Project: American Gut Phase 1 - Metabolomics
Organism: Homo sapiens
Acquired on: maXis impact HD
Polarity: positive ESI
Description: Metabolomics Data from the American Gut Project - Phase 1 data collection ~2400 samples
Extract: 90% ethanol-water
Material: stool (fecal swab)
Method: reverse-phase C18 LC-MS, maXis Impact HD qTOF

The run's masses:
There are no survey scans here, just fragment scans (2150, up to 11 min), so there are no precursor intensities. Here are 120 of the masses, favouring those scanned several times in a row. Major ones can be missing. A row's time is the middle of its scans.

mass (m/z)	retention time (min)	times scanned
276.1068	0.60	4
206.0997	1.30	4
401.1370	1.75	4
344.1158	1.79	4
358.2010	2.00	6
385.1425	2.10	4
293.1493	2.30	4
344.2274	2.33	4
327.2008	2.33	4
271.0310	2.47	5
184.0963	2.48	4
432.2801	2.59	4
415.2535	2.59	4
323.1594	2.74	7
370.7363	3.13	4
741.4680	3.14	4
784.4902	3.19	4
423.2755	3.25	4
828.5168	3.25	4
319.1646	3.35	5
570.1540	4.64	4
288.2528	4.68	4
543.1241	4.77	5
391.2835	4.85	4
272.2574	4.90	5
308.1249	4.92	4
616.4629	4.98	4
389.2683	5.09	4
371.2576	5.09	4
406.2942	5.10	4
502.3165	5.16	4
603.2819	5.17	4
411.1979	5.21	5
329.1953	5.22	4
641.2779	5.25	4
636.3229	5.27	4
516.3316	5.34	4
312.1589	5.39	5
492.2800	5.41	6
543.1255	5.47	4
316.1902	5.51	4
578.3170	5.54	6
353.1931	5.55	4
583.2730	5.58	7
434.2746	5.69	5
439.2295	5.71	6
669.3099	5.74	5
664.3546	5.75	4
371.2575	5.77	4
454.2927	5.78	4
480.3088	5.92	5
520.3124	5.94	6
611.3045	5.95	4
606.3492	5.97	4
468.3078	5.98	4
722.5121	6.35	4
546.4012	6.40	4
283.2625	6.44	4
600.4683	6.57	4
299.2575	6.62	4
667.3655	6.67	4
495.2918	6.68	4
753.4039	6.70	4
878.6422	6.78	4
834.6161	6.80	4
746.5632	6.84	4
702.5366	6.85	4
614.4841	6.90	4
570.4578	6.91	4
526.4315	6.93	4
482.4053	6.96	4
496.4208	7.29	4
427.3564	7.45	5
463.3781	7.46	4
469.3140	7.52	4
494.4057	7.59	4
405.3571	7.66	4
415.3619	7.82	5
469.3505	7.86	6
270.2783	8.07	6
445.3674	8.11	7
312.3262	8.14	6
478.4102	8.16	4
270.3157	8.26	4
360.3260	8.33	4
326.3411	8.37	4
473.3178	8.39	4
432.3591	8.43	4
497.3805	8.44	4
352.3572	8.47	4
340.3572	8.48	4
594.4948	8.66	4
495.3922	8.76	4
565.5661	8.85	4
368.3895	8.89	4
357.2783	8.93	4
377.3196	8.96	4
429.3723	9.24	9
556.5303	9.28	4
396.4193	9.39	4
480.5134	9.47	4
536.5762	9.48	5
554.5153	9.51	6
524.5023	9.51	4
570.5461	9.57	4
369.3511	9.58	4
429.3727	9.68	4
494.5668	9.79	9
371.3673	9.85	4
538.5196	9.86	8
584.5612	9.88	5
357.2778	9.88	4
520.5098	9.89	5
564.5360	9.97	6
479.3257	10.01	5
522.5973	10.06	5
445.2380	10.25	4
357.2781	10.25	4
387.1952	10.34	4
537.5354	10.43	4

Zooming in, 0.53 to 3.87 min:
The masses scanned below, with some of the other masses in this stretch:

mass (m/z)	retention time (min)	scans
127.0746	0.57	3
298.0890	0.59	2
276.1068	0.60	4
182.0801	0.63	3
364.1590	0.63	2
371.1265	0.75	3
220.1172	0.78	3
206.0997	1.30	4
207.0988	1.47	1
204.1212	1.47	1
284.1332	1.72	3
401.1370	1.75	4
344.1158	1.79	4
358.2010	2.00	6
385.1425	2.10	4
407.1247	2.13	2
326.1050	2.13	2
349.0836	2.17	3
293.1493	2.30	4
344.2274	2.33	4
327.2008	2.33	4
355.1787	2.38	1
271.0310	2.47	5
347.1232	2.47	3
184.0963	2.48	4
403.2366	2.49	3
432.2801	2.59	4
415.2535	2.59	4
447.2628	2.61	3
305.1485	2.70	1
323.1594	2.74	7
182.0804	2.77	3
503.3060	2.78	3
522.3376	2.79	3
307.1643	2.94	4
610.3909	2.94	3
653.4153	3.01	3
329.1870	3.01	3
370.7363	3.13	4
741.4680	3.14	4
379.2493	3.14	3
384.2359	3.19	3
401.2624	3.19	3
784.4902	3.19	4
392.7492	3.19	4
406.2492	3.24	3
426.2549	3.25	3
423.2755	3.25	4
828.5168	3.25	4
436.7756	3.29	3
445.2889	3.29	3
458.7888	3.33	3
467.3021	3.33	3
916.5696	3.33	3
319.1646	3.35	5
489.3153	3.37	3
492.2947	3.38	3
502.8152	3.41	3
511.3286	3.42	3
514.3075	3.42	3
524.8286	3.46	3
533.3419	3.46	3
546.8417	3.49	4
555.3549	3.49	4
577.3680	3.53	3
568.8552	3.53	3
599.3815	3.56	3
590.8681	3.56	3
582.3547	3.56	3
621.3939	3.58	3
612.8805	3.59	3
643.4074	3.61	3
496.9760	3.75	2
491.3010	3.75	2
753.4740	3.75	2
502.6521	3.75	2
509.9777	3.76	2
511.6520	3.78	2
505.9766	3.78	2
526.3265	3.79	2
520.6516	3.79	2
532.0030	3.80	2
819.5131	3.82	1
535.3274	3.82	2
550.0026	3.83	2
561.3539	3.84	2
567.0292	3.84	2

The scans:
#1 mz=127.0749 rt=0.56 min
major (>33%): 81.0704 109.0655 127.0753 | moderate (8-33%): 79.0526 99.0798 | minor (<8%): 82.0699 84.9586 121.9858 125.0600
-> Tentative composition C7H11O2+. A better scan would help confirm this. (p = 0.90).
Assigned peaks: 127.0753 C7H11O2+ precursor | 99.0798 C6H11O+ | 81.0704 C6H9+

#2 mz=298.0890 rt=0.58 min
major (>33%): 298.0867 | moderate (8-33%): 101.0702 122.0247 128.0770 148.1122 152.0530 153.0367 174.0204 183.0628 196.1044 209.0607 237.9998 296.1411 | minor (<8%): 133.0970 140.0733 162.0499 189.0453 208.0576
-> Tentative composition C11H17NNaO7+. Another ion of the same compound would help confirm this.

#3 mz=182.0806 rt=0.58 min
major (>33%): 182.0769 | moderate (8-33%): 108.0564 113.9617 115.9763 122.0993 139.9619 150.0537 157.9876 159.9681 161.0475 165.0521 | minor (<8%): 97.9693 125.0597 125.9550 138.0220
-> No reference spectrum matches. Formula: undetermined. Neutral losses: NH3 to 165.0521, CH4O to 150.0537. By mass alone: 125.0597 C7H9O2+.

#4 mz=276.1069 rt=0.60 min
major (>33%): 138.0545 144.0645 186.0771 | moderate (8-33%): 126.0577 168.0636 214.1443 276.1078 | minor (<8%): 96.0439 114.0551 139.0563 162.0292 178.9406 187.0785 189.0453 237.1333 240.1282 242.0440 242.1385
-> Tentative composition C11H18NO7+. A better scan would help confirm this. (p = 0.87).
Assigned peaks: 276.1078 C11H18NO7+ precursor | 144.0645 C6H10NO3+ | 138.0545 C7H8NO2+ | 96.0439 C5H6NO+

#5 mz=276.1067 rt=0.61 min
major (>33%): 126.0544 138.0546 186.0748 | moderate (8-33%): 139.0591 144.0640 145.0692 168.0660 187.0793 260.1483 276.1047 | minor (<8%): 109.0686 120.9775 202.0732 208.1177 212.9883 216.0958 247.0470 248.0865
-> The ion is C11H18NO7+. (p = 0.99).
Assigned peaks: 276.1047 C11H18NO7+ precursor | 186.0748 C8H12NO4+ | 144.0640 C6H10NO3+ | 138.0546 C7H8NO2+ | 126.0544 C6H8NO2+

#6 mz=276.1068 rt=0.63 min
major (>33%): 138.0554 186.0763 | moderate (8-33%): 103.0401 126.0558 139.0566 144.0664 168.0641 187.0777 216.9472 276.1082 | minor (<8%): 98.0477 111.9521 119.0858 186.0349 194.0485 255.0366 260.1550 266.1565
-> Tentative composition C11H18NO7+.

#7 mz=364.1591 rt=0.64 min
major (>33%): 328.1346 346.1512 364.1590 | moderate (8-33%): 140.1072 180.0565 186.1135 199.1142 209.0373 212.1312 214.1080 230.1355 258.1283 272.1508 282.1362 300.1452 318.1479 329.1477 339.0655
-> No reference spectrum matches. Formula: undetermined. By mass alone: 140.1072 C8H14NO+.

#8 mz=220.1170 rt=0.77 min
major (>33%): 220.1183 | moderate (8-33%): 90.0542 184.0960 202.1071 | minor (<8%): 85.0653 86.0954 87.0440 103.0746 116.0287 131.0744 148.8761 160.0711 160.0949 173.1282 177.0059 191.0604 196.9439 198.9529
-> Tentatively pantothenic acid, CC(C)(CO)C(O)C(=O)NCCC(=O)O (C9H17NO5, [M+H]+). (p = 0.57).
Structure candidates for C9H17NO5 [M+H]+, most likely first: pantothenic acid, CC(C)(CO)C(O)C(=O)NCCC(=O)O: 57% | other: 43%
Assigned peaks: 220.1183 C9H18NO5+ precursor | 202.1071 C9H16NO4+ | 184.0960 C9H14NO3+ | 103.0746 C5H11O2+ | 90.0542 C3H8NO2+ | 87.0440 C4H7O2+ | 86.0954 C5H12N+ | 85.0653 C5H9O+

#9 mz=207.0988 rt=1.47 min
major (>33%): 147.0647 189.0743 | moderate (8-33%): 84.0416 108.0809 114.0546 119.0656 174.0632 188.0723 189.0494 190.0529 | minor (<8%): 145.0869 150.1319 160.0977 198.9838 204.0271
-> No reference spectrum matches. Formula: undetermined. By mass alone: 114.0546 C5H8NO2+.

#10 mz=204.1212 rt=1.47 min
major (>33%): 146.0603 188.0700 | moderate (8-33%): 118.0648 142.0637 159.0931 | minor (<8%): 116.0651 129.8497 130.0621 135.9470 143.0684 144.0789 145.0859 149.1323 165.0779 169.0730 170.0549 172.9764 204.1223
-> Tentative composition C9H18NO4+. Some main peaks are unassigned, so the spectrum may be mixed.

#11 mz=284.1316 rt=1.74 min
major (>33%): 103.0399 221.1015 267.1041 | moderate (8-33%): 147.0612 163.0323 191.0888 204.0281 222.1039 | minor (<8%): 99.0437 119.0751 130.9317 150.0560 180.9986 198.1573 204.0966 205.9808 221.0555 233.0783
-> Tentative composition C14H22NO3S+.

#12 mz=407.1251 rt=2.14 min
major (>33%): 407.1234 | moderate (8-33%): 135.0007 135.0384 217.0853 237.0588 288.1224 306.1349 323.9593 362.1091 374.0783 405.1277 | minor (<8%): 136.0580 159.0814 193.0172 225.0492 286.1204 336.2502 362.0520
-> Tentative composition C17H24N2NaO6S+. Another ion of the same compound would help confirm this.

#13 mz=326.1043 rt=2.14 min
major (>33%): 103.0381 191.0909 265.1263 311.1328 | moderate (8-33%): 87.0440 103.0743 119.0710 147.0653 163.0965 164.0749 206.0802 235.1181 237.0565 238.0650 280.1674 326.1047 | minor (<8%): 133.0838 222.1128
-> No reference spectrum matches. Formula: undetermined. By mass alone: 103.0381 C4H7O3+, 87.0440 C4H7O2+.

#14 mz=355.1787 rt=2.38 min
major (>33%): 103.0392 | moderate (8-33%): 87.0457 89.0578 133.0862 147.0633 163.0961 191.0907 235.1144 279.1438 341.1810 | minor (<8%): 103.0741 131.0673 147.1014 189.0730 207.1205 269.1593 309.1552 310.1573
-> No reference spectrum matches. Formula: undetermined. By mass alone: 103.0392 C4H7O3+.

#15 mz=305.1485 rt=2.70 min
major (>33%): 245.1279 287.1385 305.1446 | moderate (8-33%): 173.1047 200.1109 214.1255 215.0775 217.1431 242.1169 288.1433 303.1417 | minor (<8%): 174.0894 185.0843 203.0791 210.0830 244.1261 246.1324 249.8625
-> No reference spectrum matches. Candidate ion formulas, none certain: C16H21N2O4+, score 0.74. If right, neutral C16H20N2O4, [M+H]+. Under C16H21N2O4+: assigned ions: 287.1385 C16H19N2O3+, 245.1279 C14H17N2O2+, 242.1169 C15H16NO2+, 174.0894 C11H12NO+. Neutral losses: C5H8O4 to 173.1047.

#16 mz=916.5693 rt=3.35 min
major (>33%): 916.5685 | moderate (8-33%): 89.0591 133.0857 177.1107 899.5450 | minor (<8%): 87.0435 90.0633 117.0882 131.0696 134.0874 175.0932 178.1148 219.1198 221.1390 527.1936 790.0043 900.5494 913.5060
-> The ion is C40H86NO21+. (p = 0.91). Likely class: Organooxygen compounds.
Assigned peaks: 916.5685 C40H86NO21+ precursor | 89.0591 C4H9O2+ | 87.0435 C4H7O2+

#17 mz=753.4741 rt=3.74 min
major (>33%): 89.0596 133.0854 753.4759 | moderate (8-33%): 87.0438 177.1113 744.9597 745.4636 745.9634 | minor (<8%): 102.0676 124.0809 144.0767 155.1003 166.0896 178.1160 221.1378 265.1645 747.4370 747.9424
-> Tentative composition C36H74KO13+. A better scan would help confirm this. (p = 0.73).
Structure candidates for C36H74O13 [M+K]+, most likely first: CCCCCCCCCCCCOCCOCCOCCOCCOCCOCCOCCOCCOCCOCCOCCOCCO: 24% | other: 76%
Assigned peaks: 753.4759 C36H74KO13+ precursor | 265.1645 C12H25O6+ | 89.0596 C4H9O2+ | 87.0438 C4H7O2+

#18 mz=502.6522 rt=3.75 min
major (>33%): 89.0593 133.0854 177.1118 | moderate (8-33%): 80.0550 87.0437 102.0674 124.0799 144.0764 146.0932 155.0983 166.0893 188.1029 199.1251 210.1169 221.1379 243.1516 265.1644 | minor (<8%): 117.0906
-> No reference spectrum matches. Formula: undetermined. By mass alone: 117.0906 C6H13O2+, 89.0593 C4H9O2+, 87.0437 C4H7O2+. Possible markers: 89.0593 (polyethylene glycol unit).

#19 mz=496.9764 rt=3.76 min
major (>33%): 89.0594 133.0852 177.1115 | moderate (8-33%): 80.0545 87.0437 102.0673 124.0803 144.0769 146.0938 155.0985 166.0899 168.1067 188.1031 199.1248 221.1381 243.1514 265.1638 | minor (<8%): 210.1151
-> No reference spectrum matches. Formula: undetermined. By mass alone: 89.0594 C4H9O2+, 87.0437 C4H7O2+. Possible markers: 89.0594 (polyethylene glycol unit).

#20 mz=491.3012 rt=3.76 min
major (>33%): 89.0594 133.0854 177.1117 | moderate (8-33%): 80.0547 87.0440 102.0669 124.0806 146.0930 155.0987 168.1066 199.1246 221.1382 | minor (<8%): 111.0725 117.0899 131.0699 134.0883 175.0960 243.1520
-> Tentative composition C28H43O7+. Another ion of the same compound would help confirm this. (p = 0.65).
Assigned peaks: 175.0960 C8H15O4+ | 117.0899 C6H13O2+ | 87.0440 C4H7O2+

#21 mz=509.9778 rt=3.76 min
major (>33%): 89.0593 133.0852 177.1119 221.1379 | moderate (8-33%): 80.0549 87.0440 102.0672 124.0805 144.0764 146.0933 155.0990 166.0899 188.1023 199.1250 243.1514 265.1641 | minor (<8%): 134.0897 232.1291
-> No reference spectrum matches. Formula: undetermined. By mass alone: 89.0593 C4H9O2+, 87.0440 C4H7O2+. Possible markers: 89.0593 (polyethylene glycol unit).

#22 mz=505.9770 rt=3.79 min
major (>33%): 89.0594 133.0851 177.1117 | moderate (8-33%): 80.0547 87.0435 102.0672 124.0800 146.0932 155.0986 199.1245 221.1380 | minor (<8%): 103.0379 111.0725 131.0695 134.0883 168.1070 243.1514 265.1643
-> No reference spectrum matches. Formula: undetermined. By mass alone: 103.0379 C4H7O3+, 89.0594 C4H9O2+, 87.0435 C4H7O2+. Possible markers: 89.0594 (polyethylene glycol unit).

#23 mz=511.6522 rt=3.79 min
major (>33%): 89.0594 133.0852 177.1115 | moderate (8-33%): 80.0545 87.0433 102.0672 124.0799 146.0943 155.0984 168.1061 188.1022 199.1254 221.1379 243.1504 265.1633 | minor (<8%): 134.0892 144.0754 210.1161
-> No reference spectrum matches. Formula: undetermined. By mass alone: 144.0754 C5H10N3O2+, 89.0594 C4H9O2+, 87.0433 C4H7O2+. Possible markers: 89.0594 (polyethylene glycol unit).

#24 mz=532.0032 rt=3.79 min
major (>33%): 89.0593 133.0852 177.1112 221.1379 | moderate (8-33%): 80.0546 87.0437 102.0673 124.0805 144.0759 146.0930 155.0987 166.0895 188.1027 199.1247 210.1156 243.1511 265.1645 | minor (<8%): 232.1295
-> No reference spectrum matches. Formula: undetermined. By mass alone: 89.0593 C4H9O2+, 87.0437 C4H7O2+. Possible markers: 89.0593 (polyethylene glycol unit).

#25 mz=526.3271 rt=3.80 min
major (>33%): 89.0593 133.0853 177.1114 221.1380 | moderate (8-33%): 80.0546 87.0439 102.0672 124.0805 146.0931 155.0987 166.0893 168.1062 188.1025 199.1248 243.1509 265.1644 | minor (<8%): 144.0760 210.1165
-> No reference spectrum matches. Formula: undetermined. By mass alone: 89.0593 C4H9O2+, 87.0439 C4H7O2+. Possible markers: 89.0593 (polyethylene glycol unit).

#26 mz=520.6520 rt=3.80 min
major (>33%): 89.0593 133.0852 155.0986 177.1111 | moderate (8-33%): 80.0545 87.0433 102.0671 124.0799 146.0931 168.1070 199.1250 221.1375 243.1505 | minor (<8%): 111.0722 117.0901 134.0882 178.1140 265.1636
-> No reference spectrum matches. Formula: undetermined. By mass alone: 89.0593 C4H9O2+, 87.0433 C4H7O2+. Possible markers: 89.0593 (polyethylene glycol unit).

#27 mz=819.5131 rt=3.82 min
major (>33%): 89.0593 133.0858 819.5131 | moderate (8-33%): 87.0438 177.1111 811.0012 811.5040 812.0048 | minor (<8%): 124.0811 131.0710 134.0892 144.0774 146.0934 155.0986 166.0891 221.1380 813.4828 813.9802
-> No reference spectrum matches. Formula: undetermined. By mass alone: 89.0593 C4H9O2+, 87.0438 C4H7O2+. Possible markers: 89.0593 (polyethylene glycol unit).

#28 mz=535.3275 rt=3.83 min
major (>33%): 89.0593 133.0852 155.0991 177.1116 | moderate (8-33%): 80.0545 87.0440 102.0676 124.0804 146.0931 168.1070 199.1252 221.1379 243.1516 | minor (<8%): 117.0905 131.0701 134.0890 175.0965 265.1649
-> Tentative composition C30H47O8+. A better scan would help confirm this. (p = 0.74).
Assigned peaks: 265.1649 C12H25O6+ | 175.0965 C8H15O4+ | 117.0905 C6H13O2+ | 87.0440 C4H7O2+

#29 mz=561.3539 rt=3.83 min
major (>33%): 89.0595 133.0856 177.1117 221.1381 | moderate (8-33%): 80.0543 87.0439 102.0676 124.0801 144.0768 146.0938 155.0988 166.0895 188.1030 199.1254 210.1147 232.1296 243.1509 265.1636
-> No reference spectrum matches. Formula: undetermined. By mass alone: 89.0595 C4H9O2+, 87.0439 C4H7O2+. Possible markers: 89.0595 (polyethylene glycol unit).

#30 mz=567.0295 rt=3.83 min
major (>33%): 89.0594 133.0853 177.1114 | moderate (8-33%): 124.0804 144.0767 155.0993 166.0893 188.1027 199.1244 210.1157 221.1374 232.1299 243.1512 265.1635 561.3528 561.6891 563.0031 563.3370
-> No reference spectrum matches. Formula: undetermined. By mass alone: 89.0594 C4H9O2+. Possible markers: 89.0594 (polyethylene glycol unit).

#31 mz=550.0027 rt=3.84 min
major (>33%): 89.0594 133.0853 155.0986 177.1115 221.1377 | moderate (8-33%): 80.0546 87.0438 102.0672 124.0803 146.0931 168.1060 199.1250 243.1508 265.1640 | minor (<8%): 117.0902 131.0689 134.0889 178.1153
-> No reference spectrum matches. Formula: undetermined. By mass alone: 89.0594 C4H9O2+, 87.0438 C4H7O2+. Possible markers: 89.0594 (polyethylene glycol unit).

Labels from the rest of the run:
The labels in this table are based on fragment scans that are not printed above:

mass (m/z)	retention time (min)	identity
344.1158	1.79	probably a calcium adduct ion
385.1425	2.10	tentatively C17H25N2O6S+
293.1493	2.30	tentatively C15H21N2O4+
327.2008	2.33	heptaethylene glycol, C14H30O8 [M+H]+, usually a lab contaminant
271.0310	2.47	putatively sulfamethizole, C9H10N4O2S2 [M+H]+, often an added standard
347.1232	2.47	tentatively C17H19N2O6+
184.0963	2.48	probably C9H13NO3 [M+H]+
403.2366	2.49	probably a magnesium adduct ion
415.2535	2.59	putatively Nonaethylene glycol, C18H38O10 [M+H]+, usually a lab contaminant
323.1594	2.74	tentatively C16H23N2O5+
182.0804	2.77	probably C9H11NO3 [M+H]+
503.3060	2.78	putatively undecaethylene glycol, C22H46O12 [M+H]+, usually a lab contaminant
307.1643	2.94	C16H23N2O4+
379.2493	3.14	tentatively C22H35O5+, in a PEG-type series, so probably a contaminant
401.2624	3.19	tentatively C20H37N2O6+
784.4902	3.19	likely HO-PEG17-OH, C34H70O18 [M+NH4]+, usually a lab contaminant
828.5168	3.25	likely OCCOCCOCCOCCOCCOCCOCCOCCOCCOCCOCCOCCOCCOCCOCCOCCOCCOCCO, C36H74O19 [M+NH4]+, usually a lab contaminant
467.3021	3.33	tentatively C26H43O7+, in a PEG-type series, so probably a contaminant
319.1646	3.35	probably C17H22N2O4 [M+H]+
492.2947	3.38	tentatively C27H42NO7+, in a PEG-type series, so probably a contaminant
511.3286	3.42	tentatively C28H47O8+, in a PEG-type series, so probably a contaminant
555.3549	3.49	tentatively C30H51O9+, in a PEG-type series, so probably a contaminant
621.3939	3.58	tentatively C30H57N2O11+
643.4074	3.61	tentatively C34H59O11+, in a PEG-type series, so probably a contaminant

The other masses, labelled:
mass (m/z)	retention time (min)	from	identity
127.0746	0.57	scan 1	tentatively C7H11O2+
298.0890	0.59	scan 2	tentatively C11H17NNaO7+
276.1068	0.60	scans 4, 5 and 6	tentatively C11H18NO7+
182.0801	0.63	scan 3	unknown
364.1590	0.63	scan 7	unknown
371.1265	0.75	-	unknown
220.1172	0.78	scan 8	tentatively pantothenic acid, C9H17NO5 [M+H]+
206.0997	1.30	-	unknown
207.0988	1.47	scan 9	unknown
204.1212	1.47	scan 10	tentatively C9H18NO4+ (the spectrum may be mixed)
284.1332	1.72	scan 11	tentatively C14H22NO3S+
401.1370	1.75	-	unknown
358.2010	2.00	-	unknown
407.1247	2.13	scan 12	tentatively C17H24N2NaO6S+
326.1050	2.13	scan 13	unknown
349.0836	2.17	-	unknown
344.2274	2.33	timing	probably [M+NH4]+ of the molecule that gives 327.2008 (heptaethylene glycol), usually a lab contaminant
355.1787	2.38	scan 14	unknown
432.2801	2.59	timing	probably [M+NH4]+ of the molecule that gives 415.2535 (putatively Nonaethylene glycol), usually a lab contaminant
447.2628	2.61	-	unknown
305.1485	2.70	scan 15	unknown
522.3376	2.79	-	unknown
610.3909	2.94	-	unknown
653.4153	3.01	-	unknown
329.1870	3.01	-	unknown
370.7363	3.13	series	likely a PEG-type polymer or detergent, one of a series 44.026 Da apart in neutral mass
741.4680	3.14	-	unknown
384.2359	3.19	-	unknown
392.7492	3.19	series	likely a PEG-type polymer or detergent, one of a series 44.026 Da apart in neutral mass
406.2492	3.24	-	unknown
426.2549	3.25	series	likely a PEG-type polymer or detergent, one of a series 44.026 Da apart in neutral mass
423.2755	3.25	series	likely a PEG-type polymer or detergent, one of a series 44.026 Da apart in neutral mass
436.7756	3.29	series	likely a PEG-type polymer or detergent, one of a series 44.026 Da apart in neutral mass
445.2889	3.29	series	likely a PEG-type polymer or detergent, one of a series 44.026 Da apart in neutral mass
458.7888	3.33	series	likely a PEG-type polymer or detergent, one of a series 44.026 Da apart in neutral mass
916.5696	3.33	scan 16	C40H86NO21+, in a PEG-type series, so probably a contaminant
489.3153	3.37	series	likely a PEG-type polymer or detergent, one of a series 44.026 Da apart in neutral mass
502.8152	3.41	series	likely a PEG-type polymer or detergent, one of a series 44.026 Da apart in neutral mass
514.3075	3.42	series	likely a PEG-type polymer or detergent, one of a series 44.026 Da apart in neutral mass
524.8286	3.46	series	likely a PEG-type polymer or detergent, one of a series 44.026 Da apart in neutral mass
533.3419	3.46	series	likely a PEG-type polymer or detergent, one of a series 44.026 Da apart in neutral mass
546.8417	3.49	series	likely a PEG-type polymer or detergent, one of a series 44.026 Da apart in neutral mass
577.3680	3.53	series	likely a PEG-type polymer or detergent, one of a series 44.026 Da apart in neutral mass
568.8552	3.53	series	likely a PEG-type polymer or detergent, one of a series 44.026 Da apart in neutral mass
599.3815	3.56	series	likely a PEG-type polymer or detergent, one of a series 44.026 Da apart in neutral mass
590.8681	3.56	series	likely a PEG-type polymer or detergent, one of a series 44.026 Da apart in neutral mass
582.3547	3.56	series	likely a PEG-type polymer or detergent, one of a series 44.026 Da apart in neutral mass
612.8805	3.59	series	likely a PEG-type polymer or detergent, one of a series 44.026 Da apart in neutral mass
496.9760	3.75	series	likely a PEG-type polymer or detergent, one of a series 44.026 Da apart in neutral mass
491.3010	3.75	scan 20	tentatively C28H43O7+, in a PEG-type series, so probably a contaminant
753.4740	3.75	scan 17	tentatively C36H74KO13+, in a PEG-type series, so probably a contaminant
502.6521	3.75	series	likely a PEG-type polymer or detergent, one of a series 44.026 Da apart in neutral mass
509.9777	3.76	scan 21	unknown
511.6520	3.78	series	likely a PEG-type polymer or detergent, one of a series 44.026 Da apart in neutral mass
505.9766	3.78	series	likely a PEG-type polymer or detergent, one of a series 44.026 Da apart in neutral mass
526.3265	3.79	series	likely a PEG-type polymer or detergent, one of a series 44.026 Da apart in neutral mass
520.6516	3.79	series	likely a PEG-type polymer or detergent, one of a series 44.026 Da apart in neutral mass
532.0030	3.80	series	likely a PEG-type polymer or detergent, one of a series 44.026 Da apart in neutral mass
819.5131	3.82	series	likely a PEG-type polymer or detergent, one of a series 44.026 Da apart in neutral mass
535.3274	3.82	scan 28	tentatively C30H47O8+, in a PEG-type series, so probably a contaminant
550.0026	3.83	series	likely a PEG-type polymer or detergent, one of a series 44.026 Da apart in neutral mass
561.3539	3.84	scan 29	unknown
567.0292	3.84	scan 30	unknown

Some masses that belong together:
- At 2.33 min, 2 masses probably come from one molecule, heptaethylene glycol (C14H30O8), usually a lab contaminant: 327.2008 [M+H]+ and 344.2274 [M+NH4]+.
- At 2.59 min, 2 masses probably come from one molecule, putatively Nonaethylene glycol (C18H38O10), usually a lab contaminant: 415.2535 [M+H]+ and 432.2801 [M+NH4]+.